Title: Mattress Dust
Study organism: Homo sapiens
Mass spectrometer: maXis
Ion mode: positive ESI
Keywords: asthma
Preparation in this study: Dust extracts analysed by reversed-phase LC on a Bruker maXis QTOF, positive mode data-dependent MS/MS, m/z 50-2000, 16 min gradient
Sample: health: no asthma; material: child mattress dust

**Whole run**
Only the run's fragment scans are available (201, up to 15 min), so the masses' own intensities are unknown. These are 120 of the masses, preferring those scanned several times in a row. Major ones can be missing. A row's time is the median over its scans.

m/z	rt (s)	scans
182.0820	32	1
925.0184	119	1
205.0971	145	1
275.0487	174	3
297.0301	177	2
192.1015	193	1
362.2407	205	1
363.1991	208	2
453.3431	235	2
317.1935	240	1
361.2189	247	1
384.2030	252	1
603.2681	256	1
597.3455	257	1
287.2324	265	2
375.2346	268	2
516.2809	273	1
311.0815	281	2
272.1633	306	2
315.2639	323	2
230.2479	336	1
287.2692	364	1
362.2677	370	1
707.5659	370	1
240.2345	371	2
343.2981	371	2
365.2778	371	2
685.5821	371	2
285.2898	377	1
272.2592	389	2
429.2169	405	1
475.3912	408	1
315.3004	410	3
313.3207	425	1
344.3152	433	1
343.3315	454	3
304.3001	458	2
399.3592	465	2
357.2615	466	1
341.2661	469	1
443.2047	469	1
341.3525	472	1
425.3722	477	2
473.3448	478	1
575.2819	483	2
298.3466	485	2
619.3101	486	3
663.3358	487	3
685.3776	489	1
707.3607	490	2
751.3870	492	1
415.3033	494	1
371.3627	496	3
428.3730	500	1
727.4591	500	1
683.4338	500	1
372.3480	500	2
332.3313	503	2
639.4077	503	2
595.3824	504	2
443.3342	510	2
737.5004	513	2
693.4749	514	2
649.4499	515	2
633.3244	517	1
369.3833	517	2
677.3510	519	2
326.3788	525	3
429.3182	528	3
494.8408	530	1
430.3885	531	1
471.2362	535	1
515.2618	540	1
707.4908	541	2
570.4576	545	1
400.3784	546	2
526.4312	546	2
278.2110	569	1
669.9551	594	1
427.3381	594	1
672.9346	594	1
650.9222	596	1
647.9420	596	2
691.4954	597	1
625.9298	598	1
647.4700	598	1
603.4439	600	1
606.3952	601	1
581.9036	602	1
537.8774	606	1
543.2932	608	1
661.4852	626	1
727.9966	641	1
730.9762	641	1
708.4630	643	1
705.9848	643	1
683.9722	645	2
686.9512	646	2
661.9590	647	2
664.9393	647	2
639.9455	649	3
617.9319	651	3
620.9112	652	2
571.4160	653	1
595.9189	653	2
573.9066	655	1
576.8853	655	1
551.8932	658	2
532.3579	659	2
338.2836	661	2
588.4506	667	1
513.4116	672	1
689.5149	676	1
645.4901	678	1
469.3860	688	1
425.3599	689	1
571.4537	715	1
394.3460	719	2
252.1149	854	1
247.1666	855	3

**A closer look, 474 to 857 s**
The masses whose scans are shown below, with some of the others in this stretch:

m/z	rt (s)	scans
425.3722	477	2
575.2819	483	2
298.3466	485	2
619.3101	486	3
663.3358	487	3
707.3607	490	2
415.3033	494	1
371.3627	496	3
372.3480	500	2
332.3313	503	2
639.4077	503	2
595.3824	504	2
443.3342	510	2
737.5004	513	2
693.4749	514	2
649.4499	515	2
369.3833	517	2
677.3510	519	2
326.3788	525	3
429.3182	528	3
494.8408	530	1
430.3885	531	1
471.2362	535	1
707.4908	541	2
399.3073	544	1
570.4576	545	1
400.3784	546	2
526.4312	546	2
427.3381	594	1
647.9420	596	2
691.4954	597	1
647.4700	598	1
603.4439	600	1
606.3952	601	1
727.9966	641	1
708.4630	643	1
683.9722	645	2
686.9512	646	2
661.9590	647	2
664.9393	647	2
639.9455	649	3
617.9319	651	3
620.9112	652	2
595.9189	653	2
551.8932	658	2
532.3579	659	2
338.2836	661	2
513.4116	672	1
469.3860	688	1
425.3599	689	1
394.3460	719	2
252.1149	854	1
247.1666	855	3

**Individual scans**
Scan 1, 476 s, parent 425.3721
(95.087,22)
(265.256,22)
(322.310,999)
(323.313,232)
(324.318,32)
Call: Tentatively CCCCCCCCC=CCCCCCCCC(=O)NCCC[N+](C)(C)CC(=O)[O-] or a related isomer (C25H48N2O3, [M+H]+).
Peaks: 322.310 C21H40NO+

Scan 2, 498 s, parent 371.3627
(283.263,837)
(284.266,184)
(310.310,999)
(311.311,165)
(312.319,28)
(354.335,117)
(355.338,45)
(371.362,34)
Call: C22H47N2O2+; most likely C22H46N2O2 as [M+H]+. No structure assigned.
Peaks: 371.362 precursor; 354.335 C22H44NO2+ (loss of NH3); 310.310 C20H40NO+ (loss of C2H7NO); 283.263 C18H35O2+ (loss of C4H12N2)

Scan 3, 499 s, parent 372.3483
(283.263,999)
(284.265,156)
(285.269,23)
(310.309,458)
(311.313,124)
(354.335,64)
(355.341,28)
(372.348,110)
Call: C22H46NO3+; most likely C22H45NO3 as [M+H]+. No structure assigned.
Chance of each structure for C22H46NO3 [M]+: 2-hexadecanoyloxyethyl-(2-hydroxyethyl)-dimethylazanium, CCCCCCCCCCCCCCCC(=O)OCC[N+](C)(C)CCO: 0.11; something else: 0.89
Peaks: 372.348 precursor; 354.335 C22H44NO2+ (loss of H2O); 310.309 C20H40NO+ (loss of C2H6O2); 283.263 C18H35O2+ (loss of C4H11NO)

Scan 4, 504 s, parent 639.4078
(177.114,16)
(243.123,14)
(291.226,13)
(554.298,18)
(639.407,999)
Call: Tentative composition C35H59O10+. This scan alone may not settle the call.

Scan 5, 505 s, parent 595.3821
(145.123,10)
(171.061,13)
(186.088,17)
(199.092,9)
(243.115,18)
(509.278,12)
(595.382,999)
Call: Likely CC(C)CCC(O)C(C)C1C(OC2OC(CO)C(O)C(O)C2O)CC2C3CC=C4CC(O)CCC4(C)C3CC(=O)C21C or a close isomer (C33H54O9, [M+H]+).
Peaks: 595.382 precursor; 509.278 C27H41O9+ (loss of C6H14); 243.115 C19H15+; 145.123 C8H17O2+

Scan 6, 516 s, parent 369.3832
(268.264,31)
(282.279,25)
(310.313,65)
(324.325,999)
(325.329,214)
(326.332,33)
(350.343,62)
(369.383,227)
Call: Likely Stearamidopropyl dimethylamine, CCCCCCCCCCCCCCCCCC(=O)NCCCN(C)C or a close isomer (C23H48N2O, [M+H]+).
Peaks: 369.383 precursor; 324.325 C21H42NO+ (loss of C2H7N); 310.313 C20H40NO+ (loss of C3H9N)

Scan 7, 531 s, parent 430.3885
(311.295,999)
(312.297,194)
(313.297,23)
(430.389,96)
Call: Tentatively bis(2-hydroxyethyl)-methyl-(2-octadecanoyloxyethyl)azanium, CCCCCCCCCCCCCCCCCC(=O)OCC[N+](C)(CCO)CCO or a related isomer (C25H52NO4, [M]+).
Peaks: 430.389 precursor; 311.295 C20H39O2+

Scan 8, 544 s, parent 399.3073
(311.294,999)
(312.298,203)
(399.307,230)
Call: Tentatively 2-[2-[2-(2-tridecan-7-yloxyethoxy)ethoxy]ethoxy]ethanol, CCCCCCC(CCCCCC)OCCOCCOCCOCCO or a related isomer (C21H44O5, [M+Na]+). Likely class: Organooxygen compounds. This ion alone may not settle the call.
Peaks: 399.307 precursor; 311.294 C20H39O2+

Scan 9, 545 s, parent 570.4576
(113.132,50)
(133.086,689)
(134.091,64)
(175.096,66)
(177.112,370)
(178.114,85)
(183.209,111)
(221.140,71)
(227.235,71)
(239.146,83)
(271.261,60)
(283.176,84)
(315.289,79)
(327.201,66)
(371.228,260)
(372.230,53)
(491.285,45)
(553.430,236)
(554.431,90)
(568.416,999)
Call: C29H64NO9+; most likely C29H60O9 as [M+NH4]+. No structure assigned.
Chance of each structure for C29H60O9 [M+NH4]+: CCCCCCCCCCCCCOCCOCCOCCOCCOCCOCCOCCOCCO: 0.19; CC(C)CCCCCCCCCCOCCOCCOCCOCCOCCOCCOCCOCCO: 0.05; something else: 0.76
Peaks: 553.430 C29H61O9+ (loss of NH3); 371.228 C16H35O9+; 327.201 C14H31O8+; 283.176 C12H27O7+; 271.261 C17H35O2+; 239.146 C10H23O6+; 227.235 C15H31O+; 221.140 C10H21O5+; 183.209 C13H27+; 177.112 C8H17O4+; 175.096 C8H15O4+; 133.086 C6H13O3+; 113.132 C8H17+

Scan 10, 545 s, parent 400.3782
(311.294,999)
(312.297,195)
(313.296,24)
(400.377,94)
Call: Tentatively 2-hydroxyethyl-dimethyl-(2-octadecanoyloxyethyl)azanium, CCCCCCCCCCCCCCCCCC(=O)OCC[N+](C)(C)CCO or a related isomer (C24H50NO3, [M]+).
Peaks: 400.377 precursor; 311.294 C20H39O2+ (loss of C4H11NO)

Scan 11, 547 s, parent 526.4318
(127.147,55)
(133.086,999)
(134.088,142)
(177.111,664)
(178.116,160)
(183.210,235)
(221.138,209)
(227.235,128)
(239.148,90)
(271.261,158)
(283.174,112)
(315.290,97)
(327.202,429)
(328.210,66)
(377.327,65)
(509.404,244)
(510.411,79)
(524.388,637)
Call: C27H60NO8+; most likely C27H56O8 as [M+NH4]+. No structure assigned. Likely class: Organooxygen compounds.
Chance of each structure for C27H56O8 [M+NH4]+: CCCCCCCCCCCCCOCCOCCOCCOCCOCCOCCOCCO: 0.18; CC(C)CCCCCCCCCCOCCOCCOCCOCCOCCOCCOCCO: 0.15; something else: 0.67
Peaks: 509.404 C27H57O8+ (loss of NH3); 377.327 C21H45O5+; 327.202 C14H31O8+; 283.174 C12H27O7+; 271.261 C17H35O2+; 239.148 C10H23O6+; 227.235 C15H31O+; 183.210 C13H27+; 127.147 C9H19+

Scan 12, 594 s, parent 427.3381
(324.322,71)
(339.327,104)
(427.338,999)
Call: Tentatively 2-[2-[2-(2-pentadecoxyethoxy)ethoxy]ethoxy]ethanol, CCCCCCCCCCCCCCCOCCOCCOCCOCCO or a related isomer (C23H48O5, [M+Na]+). Likely class: Organooxygen compounds. This ion alone may not settle the call.
Peaks: 427.338 precursor; 339.327 C22H43O2+

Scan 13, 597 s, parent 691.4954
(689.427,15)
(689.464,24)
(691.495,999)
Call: Tentative composition C35H72NaO11+. This scan alone may not settle the call.

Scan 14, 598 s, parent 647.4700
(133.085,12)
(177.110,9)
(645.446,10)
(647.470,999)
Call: Tentative composition C33H68NaO10+. This scan alone may not settle the call.

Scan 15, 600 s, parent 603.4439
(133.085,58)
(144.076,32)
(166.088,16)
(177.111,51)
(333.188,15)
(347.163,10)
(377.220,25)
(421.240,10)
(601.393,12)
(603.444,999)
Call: C31H64NaO9+; most likely C31H64O9 as [M+Na]+. No structure assigned.
Chance of each structure for C31H64O9 [M+Na]+: CCCCCCCCCCCCCCCOCCOCCOCCOCCOCCOCCOCCOCCO: 0.28; CCCCCCCCCCCCCOCCOCCOCCOCCOCCOCCOCCOCCOCC: 0.16; CCCCCCCCCCCCOCC(C)OCC(C)OCC(C)OCCOCCOCCOCCOCCO: 0.04; something else: 0.52
Peaks: 603.444 precursor; 421.240 C18H38NaO9+; 333.188 C14H30NaO7+

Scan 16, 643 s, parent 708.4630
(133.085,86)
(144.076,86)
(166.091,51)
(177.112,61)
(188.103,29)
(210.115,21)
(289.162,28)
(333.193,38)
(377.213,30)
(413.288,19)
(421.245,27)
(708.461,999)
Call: Tentative formulas, best first: C39H67NO8P+, score 0.08.

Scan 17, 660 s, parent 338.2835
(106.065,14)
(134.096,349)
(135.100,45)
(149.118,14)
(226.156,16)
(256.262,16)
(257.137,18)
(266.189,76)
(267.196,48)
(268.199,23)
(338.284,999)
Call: [M+H]+ of C24H35N, probably CC(C)(C)CC(C)(C)c1ccc(Nc2ccc(C(C)(C)C)cc2)cc1. Likely class: Benzene and substituted derivatives.
Chance of each structure for C24H35N [M+H]+: CC(C)(C)CC(C)(C)c1ccc(Nc2ccc(C(C)(C)C)cc2)cc1: 0.75; something else: 0.25
Peaks: 338.284 precursor; 266.189 C19H24N+ (*C(C)(C)c1ccc(Nc2ccc(C(C)(C)C)cc2)cc1); 134.096 C9H12N+

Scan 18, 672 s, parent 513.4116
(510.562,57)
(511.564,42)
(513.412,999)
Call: Composition C28H58NaO6+; not identified further. This ion alone may not settle the call.

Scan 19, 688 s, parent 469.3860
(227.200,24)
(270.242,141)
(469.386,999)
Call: Composition C26H54NaO5+; not identified further. This ion alone may not settle the call.

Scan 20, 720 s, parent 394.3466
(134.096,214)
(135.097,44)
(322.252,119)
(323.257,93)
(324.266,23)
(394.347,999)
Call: [M+H]+ of C28H43N, probably DODPA, CC(C)(C)CC(C)(C)c1ccc(Nc2ccc(C(C)(C)CC(C)(C)C)cc2)cc1. Likely class: Benzene and substituted derivatives.
Chance of each structure for C28H43N [M+H]+: DODPA, CC(C)(C)CC(C)(C)c1ccc(Nc2ccc(C(C)(C)CC(C)(C)C)cc2)cc1: 0.71; CCCCCC(C)(C)c1ccc(Nc2ccc(C(C)(C)CCCCC)cc2)cc1: 0.12; CCC(C)(C)C(C)(C)c1ccc(Nc2ccc(C(C)(C)C(C)(C)CC)cc2)cc1: 0.04; something else: 0.13
Peaks: 394.347 precursor; 324.266 C23H34N+ (*C(C)(C)c1ccc(Nc2ccc(C(C)(C)CC(C)(C)C)cc2)cc1); 322.252 C23H32N+ (*C(C)(C)c1ccc(Nc2ccc(C(C)(C)CC(C)(C)C)cc2)cc1); 134.096 C9H12N+

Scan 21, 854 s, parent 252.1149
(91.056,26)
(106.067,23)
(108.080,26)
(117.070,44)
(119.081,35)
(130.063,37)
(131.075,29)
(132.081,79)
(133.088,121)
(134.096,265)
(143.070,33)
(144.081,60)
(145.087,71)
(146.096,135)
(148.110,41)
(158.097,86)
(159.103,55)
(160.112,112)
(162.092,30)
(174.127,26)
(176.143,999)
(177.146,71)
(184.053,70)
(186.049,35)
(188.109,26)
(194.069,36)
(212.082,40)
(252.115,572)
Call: Tentative formulas, best first: C14H19ClNO+, score 0.46.

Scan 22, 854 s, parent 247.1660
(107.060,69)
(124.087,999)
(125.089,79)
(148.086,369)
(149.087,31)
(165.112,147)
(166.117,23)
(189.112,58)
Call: Tentative composition C12H19N6+.
Peaks: 189.112 C10H13N4+ (loss of C2H6N2); 165.112 C8H13N4+ (loss of C4H6N2); 148.086 C8H10N3+ (loss of C4H9N3); 124.087 C6H10N3+; 107.060 C6H7N2+

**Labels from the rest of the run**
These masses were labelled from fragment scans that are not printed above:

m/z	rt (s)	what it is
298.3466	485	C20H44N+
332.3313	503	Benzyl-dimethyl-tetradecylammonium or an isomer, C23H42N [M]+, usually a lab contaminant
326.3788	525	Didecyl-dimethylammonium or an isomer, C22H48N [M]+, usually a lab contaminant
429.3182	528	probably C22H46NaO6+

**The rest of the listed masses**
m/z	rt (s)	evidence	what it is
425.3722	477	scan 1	tentatively CCCCCCCCC=CCCCCCCCC(=O)NCCC[N+](C)(C)CC(=O)[O-] or an isomer, C25H48N2O3 [M+H]+, usually a lab contaminant
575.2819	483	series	likely an ethoxylated polymer, one of a series with steps of C2H4O
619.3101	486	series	likely an ethoxylated polymer, one of a series with steps of C2H4O
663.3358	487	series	likely an ethoxylated polymer, one of a series with steps of C2H4O
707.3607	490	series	likely an ethoxylated polymer, one of a series with steps of C2H4O
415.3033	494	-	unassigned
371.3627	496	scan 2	probably C22H46N2O2 [M+H]+
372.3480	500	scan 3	probably C22H45NO3 [M+H]+
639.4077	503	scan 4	tentatively C35H59O10+
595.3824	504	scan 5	likely CC(C)CCC(O)C(C)C1C(OC2OC(CO)C(O)C(O)C2O)CC2C3CC=C4CC(O)CCC4(C)C3CC(=O)C21C or an isomer, C33H54O9 [M+H]+
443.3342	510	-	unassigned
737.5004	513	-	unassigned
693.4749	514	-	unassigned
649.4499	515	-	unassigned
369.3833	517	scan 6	likely Stearamidopropyl dimethylamine or an isomer, C23H48N2O [M+H]+, usually a lab contaminant
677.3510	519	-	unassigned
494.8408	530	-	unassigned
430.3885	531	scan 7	tentatively bis(2-hydroxyethyl)-methyl-(2-octadecanoyloxyethyl)azanium or an isomer, C25H52NO4 [M]+, usually a lab contaminant
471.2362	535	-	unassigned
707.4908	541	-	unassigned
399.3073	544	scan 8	tentatively 2-[2-[2-(2-tridecan-7-yloxyethoxy)ethoxy]ethoxy]ethanol or an isomer, C21H44O5 [M+Na]+, usually a lab contaminant
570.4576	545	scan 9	probably C29H60O9 [M+NH4]+
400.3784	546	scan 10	tentatively 2-hydroxyethyl-dimethyl-(2-octadecanoyloxyethyl)azanium or an isomer, C24H50NO3 [M]+, usually a lab contaminant
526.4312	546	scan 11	probably C27H56O8 [M+NH4]+
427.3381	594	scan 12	tentatively 2-[2-[2-(2-pentadecoxyethoxy)ethoxy]ethoxy]ethanol or an isomer, C23H48O5 [M+Na]+, usually a lab contaminant
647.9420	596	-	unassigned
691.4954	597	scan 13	tentatively C35H72NaO11+
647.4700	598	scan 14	tentatively C33H68NaO10+
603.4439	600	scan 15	probably C31H64O9 [M+Na]+
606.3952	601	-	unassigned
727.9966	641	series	likely an ethoxylated polymer, one of a series with steps of C2H4O
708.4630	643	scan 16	unassigned
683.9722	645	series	likely an ethoxylated polymer, one of a series with steps of C2H4O
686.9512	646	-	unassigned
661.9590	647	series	likely an ethoxylated polymer, one of a series with steps of C2H4O
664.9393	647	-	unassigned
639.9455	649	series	likely an ethoxylated polymer, one of a series with steps of C2H4O
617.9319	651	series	likely an ethoxylated polymer, one of a series with steps of C2H4O
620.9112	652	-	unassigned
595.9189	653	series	likely an ethoxylated polymer, one of a series with steps of C2H4O
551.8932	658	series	likely an ethoxylated polymer, one of a series with steps of C2H4O
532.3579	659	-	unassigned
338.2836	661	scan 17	likely CC(C)(C)CC(C)(C)c1ccc(Nc2ccc(C(C)(C)C)cc2)cc1, C24H35N [M+H]+, usually a lab contaminant
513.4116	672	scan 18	probably C28H58NaO6+
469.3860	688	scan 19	probably C26H54NaO5+
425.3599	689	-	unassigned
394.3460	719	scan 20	likely DODPA, C28H43N [M+H]+, usually a lab contaminant
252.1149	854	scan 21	unassigned
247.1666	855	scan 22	tentatively C12H19N6+